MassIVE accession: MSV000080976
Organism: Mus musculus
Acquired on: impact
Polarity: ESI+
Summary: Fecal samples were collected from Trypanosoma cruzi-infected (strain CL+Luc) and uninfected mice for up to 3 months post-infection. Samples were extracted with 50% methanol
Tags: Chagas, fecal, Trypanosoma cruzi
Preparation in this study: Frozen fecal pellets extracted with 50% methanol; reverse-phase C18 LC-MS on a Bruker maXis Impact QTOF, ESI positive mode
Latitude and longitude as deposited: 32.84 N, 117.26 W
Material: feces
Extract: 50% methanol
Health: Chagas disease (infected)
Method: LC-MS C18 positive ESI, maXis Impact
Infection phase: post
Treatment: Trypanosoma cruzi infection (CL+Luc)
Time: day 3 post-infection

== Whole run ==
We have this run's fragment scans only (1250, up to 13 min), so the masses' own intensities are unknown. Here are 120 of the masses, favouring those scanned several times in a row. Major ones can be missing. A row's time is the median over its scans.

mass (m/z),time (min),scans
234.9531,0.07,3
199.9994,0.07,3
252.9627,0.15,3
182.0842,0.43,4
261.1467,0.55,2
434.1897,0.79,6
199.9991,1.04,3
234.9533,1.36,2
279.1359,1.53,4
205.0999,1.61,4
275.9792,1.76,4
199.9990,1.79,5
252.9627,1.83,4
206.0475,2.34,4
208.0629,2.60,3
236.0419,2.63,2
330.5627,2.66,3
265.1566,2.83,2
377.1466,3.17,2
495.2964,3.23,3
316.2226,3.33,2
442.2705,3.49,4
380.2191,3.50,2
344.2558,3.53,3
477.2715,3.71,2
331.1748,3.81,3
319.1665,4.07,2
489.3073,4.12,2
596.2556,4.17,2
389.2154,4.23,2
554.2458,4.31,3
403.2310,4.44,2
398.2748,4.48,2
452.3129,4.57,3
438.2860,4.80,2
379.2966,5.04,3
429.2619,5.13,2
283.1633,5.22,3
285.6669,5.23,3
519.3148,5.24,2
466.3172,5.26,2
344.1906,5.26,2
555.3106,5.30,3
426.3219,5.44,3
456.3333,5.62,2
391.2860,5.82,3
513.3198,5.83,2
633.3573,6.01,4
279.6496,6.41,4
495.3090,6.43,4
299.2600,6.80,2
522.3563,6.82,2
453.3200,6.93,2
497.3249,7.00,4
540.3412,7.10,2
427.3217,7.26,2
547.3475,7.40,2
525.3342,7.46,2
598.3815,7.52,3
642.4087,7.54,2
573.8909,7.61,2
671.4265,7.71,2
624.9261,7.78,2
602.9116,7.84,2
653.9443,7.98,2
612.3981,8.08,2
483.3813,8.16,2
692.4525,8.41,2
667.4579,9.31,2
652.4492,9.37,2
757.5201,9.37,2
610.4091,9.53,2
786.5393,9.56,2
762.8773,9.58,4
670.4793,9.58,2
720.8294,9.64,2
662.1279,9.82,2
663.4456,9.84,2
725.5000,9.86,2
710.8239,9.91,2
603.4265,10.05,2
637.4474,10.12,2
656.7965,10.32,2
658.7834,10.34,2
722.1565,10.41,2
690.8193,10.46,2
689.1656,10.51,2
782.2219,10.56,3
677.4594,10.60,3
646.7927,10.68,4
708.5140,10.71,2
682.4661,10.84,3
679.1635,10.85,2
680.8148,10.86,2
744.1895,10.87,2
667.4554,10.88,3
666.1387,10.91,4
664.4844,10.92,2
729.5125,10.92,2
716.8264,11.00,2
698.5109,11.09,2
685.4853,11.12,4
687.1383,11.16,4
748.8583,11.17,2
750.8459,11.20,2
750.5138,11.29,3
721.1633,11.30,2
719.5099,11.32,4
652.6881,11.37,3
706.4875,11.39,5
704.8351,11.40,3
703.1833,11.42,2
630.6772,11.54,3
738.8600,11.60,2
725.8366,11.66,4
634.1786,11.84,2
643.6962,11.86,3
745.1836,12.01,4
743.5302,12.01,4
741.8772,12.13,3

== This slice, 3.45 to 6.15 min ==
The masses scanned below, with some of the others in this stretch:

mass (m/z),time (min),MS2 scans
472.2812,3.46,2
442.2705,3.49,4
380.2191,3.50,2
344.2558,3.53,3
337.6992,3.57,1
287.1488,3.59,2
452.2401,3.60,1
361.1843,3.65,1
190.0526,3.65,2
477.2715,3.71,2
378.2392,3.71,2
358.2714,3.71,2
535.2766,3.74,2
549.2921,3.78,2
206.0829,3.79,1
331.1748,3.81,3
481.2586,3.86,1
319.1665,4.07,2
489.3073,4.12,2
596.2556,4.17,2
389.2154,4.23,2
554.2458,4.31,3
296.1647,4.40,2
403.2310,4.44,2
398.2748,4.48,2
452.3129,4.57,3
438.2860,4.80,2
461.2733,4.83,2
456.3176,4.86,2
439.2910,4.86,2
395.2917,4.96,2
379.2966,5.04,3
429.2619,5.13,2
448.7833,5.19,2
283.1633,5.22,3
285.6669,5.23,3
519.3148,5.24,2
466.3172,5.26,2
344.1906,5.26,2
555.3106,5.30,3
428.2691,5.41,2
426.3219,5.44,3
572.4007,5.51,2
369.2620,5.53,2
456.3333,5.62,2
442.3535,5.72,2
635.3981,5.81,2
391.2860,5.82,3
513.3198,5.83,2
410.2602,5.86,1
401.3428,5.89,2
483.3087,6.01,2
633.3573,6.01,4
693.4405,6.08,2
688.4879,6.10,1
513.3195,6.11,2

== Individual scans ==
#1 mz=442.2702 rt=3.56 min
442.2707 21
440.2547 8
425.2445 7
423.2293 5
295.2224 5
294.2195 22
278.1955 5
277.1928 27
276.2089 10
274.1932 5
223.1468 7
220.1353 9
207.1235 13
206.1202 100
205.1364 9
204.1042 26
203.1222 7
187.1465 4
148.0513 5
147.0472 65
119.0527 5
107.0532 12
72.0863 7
C25H36N3O4+; most likely C25H35N3O4 as [M+H]+. No structure assigned. A better scan would help confirm this. (p = 0.80).
Possible structures for C25H35N3O4 [M+H]+ (probability):
NCCCCN(CCCNC(=O)CCc1ccc(O)cc1)C(=O)CCc1ccc(O)cc1 (in silico) (0.09)
O=C(CCc1ccc(O)cc1)NCCCCNCCCNC(=O)CCc1ccc(O)cc1 (in silico) (0.04)
something else (0.87)

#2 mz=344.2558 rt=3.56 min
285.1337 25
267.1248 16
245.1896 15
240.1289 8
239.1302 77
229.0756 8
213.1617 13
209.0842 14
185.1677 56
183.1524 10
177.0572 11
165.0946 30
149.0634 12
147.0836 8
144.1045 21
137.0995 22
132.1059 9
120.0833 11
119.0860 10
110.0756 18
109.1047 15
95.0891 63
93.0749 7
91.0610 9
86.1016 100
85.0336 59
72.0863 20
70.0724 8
Ion formula probably C17H34N3O4+. A better scan would help confirm this. Much of the strong signal is not assigned to this ion.

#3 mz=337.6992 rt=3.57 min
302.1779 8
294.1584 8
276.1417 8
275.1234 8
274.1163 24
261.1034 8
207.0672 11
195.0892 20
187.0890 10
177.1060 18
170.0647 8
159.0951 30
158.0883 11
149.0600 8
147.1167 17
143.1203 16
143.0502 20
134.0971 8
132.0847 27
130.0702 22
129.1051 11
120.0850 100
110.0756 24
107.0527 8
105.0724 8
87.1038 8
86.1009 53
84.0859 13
No formula scored well. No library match.

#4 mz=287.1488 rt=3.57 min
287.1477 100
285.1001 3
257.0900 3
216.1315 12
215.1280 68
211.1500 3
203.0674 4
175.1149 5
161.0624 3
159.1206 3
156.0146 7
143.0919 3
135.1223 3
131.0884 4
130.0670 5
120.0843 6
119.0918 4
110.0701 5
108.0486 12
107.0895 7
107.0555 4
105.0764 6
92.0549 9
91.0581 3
C12H24NaO6+; most likely C12H24O6 as [M+Na]+. No structure assigned. (p = 0.84). Class: Carboxylic acids and derivatives. A better scan would help confirm this.
Possible structures for C12H24O6 [M+Na]+ (probability):
3-[2-[2-(2-propoxyethoxy)ethoxy]ethoxy]propanoic acid, CCCOCCOCCOCCOCCC(=O)O (0.39)
something else (0.61)

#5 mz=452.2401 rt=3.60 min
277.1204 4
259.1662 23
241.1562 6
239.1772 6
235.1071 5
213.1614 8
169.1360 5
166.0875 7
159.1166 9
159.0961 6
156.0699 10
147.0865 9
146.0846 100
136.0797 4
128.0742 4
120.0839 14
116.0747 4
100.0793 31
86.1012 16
Peaks explained: 259.1662 C12H23N2O4+, 239.1772 C13H23N2O2+, 213.1614 C11H21N2O2+, 166.0875 C9H12NO2+. C22H34N3O7+; most likely C22H33N3O7 as [M+H]+. No structure assigned. (p = 0.85)

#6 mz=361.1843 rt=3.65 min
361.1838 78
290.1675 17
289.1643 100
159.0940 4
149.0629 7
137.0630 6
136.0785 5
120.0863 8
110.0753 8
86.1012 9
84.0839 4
Ion formula probably C13H25N6O6+. The call may need more than this one scan. (p = 0.67).
Possible structures for C13H24N6O6 [M+H]+ (probability):
GER, NCC(=O)NC(CCC(=O)O)C(=O)NC(CCCN=C(N)N)C(=O)O (0.30)
something else (0.70)

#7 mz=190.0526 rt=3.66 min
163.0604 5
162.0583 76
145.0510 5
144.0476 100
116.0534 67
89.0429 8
Reads as metal adduct ion. (p = 0.68)

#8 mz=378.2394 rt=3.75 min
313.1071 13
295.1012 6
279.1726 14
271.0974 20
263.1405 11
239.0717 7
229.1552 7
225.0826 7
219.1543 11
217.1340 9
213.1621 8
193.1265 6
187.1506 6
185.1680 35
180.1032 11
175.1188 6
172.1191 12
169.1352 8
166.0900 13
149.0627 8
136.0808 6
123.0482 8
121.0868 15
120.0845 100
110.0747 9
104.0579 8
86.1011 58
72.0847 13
The ion is C20H32N3O4+. A better scan would help confirm this. Much of the strong signal is not assigned to this ion.

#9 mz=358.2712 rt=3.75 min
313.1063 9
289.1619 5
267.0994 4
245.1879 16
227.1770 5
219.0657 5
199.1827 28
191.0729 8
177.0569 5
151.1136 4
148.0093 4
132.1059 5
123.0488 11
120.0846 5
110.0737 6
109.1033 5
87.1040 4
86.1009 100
Ion formula probably C18H36N3O4+. A better scan would help confirm this. Much of the strong signal is not assigned to this ion.

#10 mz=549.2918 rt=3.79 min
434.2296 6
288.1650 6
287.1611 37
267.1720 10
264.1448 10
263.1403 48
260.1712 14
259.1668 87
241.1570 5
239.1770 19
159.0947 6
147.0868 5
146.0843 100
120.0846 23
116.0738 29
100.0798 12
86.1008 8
Peaks explained: 263.1403 C14H19N2O3+, 259.1668 C12H23N2O4+. Ion formula probably C27H41N4O8+. (p = 0.63)

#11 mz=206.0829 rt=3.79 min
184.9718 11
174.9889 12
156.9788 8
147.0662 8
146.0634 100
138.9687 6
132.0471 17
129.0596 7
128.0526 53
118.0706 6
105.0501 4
Mass differences fit C2H4O2 to 146.0634. Ion formula probably C11H12NO3+. Much of the strong signal is not assigned to this ion.

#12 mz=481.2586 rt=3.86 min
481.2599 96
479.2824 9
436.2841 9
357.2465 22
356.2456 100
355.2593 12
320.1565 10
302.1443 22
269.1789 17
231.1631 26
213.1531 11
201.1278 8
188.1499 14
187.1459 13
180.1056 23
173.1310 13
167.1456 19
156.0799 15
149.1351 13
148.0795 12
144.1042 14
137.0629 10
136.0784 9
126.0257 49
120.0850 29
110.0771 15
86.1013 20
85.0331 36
C21H41N2O8S+; most likely C21H40N2O8S as [M+H]+. No structure assigned. A better scan would help confirm this. (p = 0.89).
Possible structures for C21H40N2O8S [M+H]+ (probability):
C[N+](C)(C)CC(CC(=O)[O-])OC(=O)CCCCCCCCCCC(=O)NCCS(=O)(=O)O (in silico) (0.18)
something else (0.82)

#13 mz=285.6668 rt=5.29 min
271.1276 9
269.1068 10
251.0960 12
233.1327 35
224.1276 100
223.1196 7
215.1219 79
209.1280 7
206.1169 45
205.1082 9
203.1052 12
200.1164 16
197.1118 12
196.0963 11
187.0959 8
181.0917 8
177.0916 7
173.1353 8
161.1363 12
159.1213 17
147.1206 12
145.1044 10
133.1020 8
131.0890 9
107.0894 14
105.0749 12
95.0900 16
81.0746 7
No formula scored well. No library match.

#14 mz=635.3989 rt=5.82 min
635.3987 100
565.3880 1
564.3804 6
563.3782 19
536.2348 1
C30H60NaO12+; most likely C30H60O12 as [M+Na]+. No structure assigned. This ion alone may not settle the call. (p = 0.90)

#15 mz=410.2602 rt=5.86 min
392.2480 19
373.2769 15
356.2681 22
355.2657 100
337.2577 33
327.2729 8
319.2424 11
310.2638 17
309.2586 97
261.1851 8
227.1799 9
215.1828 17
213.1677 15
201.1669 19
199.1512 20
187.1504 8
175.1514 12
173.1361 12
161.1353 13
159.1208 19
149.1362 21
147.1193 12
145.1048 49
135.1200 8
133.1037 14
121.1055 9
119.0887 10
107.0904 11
Tentative formulas, best first: C25H33FN3O+ 0.70. If right, neutral C25H32FN3O, [M+H]+. Under C25H33FN3O+: fragments: 337.2577 C24H33O+, 309.2586 C23H33+, 213.1677 C13H22FO+, 145.1048 C8H14FO+. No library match.

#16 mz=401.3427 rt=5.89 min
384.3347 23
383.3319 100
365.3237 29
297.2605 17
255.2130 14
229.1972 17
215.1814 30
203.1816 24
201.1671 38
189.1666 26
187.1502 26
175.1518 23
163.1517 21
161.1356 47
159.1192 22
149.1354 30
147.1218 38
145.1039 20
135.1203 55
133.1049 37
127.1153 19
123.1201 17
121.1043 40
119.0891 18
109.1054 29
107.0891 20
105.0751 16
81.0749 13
Mass differences fit 2 H2O to 365.3237. Fragments: 383.3319 C27H43O+, 365.3237 C27H41+, 215.1814 C16H23+, 201.1671 C15H21+, 189.1666 C14H21+, 187.1502 C14H19+. The ion is C27H45O2+. Much of the strong signal is not assigned to this ion.

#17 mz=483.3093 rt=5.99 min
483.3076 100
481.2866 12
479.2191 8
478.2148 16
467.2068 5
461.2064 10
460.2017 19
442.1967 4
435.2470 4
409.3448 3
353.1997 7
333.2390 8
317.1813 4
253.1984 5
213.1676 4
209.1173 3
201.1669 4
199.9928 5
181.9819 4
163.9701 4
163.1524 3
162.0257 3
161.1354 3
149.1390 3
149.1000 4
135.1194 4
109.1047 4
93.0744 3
No formula scored well. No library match.

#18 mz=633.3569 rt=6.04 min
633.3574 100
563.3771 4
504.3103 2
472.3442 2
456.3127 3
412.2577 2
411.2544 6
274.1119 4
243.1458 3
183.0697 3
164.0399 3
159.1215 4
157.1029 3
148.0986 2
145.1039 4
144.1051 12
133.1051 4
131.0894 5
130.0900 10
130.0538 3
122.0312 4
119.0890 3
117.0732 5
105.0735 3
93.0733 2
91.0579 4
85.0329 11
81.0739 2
No formula scored well. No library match.

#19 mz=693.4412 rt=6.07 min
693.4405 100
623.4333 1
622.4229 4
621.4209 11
C33H66NaO13+; most likely C33H66O13 as [M+Na]+. No structure assigned. This ion alone may not settle the call. (p = 0.89)

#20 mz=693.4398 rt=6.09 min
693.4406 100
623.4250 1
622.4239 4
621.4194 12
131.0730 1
The ion is C33H66NaO13+. This ion alone may not settle the call.

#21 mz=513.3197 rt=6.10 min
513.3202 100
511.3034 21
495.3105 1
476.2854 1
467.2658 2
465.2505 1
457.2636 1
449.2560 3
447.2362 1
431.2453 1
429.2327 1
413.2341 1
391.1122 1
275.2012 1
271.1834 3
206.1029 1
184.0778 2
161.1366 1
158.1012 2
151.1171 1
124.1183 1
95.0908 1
Ion formula probably C24H50O9P+. The call may need more than this one scan.

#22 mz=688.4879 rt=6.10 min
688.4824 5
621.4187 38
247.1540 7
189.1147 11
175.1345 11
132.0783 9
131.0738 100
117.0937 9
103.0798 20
Comes out with scan 19, and together they fit one molecule, C33H66O13, as [M+Na]+ there and [M+NH4]+ here. So this ion is probably C33H70NO13+.

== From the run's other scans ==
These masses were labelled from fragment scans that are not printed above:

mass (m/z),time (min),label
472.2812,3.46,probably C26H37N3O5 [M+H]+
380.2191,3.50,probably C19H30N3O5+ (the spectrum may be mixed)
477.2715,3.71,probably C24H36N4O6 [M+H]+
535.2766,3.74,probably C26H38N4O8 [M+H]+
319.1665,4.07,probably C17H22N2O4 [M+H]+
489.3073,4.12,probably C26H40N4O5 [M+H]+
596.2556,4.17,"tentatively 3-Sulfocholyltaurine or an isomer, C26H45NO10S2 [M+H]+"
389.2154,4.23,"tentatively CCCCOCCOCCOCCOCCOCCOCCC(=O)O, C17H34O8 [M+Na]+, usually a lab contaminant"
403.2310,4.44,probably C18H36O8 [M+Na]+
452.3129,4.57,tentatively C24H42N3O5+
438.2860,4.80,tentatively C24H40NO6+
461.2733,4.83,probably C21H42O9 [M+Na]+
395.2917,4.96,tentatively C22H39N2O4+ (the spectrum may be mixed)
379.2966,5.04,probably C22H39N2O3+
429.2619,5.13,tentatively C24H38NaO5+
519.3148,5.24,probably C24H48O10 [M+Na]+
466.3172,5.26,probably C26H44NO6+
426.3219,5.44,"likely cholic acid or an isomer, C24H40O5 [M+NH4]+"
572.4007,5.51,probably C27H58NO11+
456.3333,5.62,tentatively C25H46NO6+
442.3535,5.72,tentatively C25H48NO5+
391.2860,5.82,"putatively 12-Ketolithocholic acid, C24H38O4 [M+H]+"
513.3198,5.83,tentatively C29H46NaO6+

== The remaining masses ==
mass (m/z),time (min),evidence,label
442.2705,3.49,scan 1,probably C25H35N3O4 [M+H]+
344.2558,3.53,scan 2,tentatively C17H34N3O4+ (the spectrum may be mixed)
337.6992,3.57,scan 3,unlabelled
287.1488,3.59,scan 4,probably C12H24O6 [M+Na]+
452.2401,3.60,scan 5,probably C22H33N3O7 [M+H]+
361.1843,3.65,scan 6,tentatively C13H25N6O6+
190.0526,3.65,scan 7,probably a metal adduct ion
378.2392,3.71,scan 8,probably C20H32N3O4+ (the spectrum may be mixed)
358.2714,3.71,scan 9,tentatively C18H36N3O4+ (the spectrum may be mixed)
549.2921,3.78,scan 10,tentatively C27H41N4O8+
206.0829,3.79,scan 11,tentatively C11H12NO3+ (the spectrum may be mixed)
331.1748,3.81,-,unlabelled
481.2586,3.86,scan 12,probably C21H40N2O8S [M+H]+
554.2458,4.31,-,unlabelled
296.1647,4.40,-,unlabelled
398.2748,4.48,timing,probably [M+NH4]+ of the molecule that gives 403.2310 (C18H36O8)
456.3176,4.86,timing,probably [M+NH4]+ of the molecule that gives 461.2733 (C21H42O9)
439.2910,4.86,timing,probably [M+H]+ of the molecule that gives 461.2733 (C21H42O9)
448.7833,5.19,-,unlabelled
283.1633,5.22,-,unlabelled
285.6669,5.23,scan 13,unlabelled
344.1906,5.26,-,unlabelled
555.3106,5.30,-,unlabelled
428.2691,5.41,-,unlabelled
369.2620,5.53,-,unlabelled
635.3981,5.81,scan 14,probably C30H60O12 [M+Na]+
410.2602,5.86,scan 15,unlabelled
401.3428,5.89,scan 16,probably C27H45O2+ (the spectrum may be mixed)
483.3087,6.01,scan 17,unlabelled
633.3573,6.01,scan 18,unlabelled
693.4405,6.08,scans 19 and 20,probably C33H66O13 [M+Na]+
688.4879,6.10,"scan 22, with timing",probably [M+NH4]+ of the molecule that gives 693.4405 (C33H66O13)
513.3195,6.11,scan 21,tentatively C24H50O9P+

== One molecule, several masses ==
- At 4.44 min, 2 masses probably come from one molecule, C18H36O8: 403.2310 [M+Na]+ and 398.2748 [M+NH4]+.
- At 4.83 min, 3 masses probably come from one molecule, C21H42O9: 461.2733 [M+Na]+, 439.2910 [M+H]+ and 456.3176 [M+NH4]+.
- At 6.08 min, 2 masses probably come from one molecule, C33H66O13: 693.4405 [M+Na]+ and 688.4879 [M+NH4]+.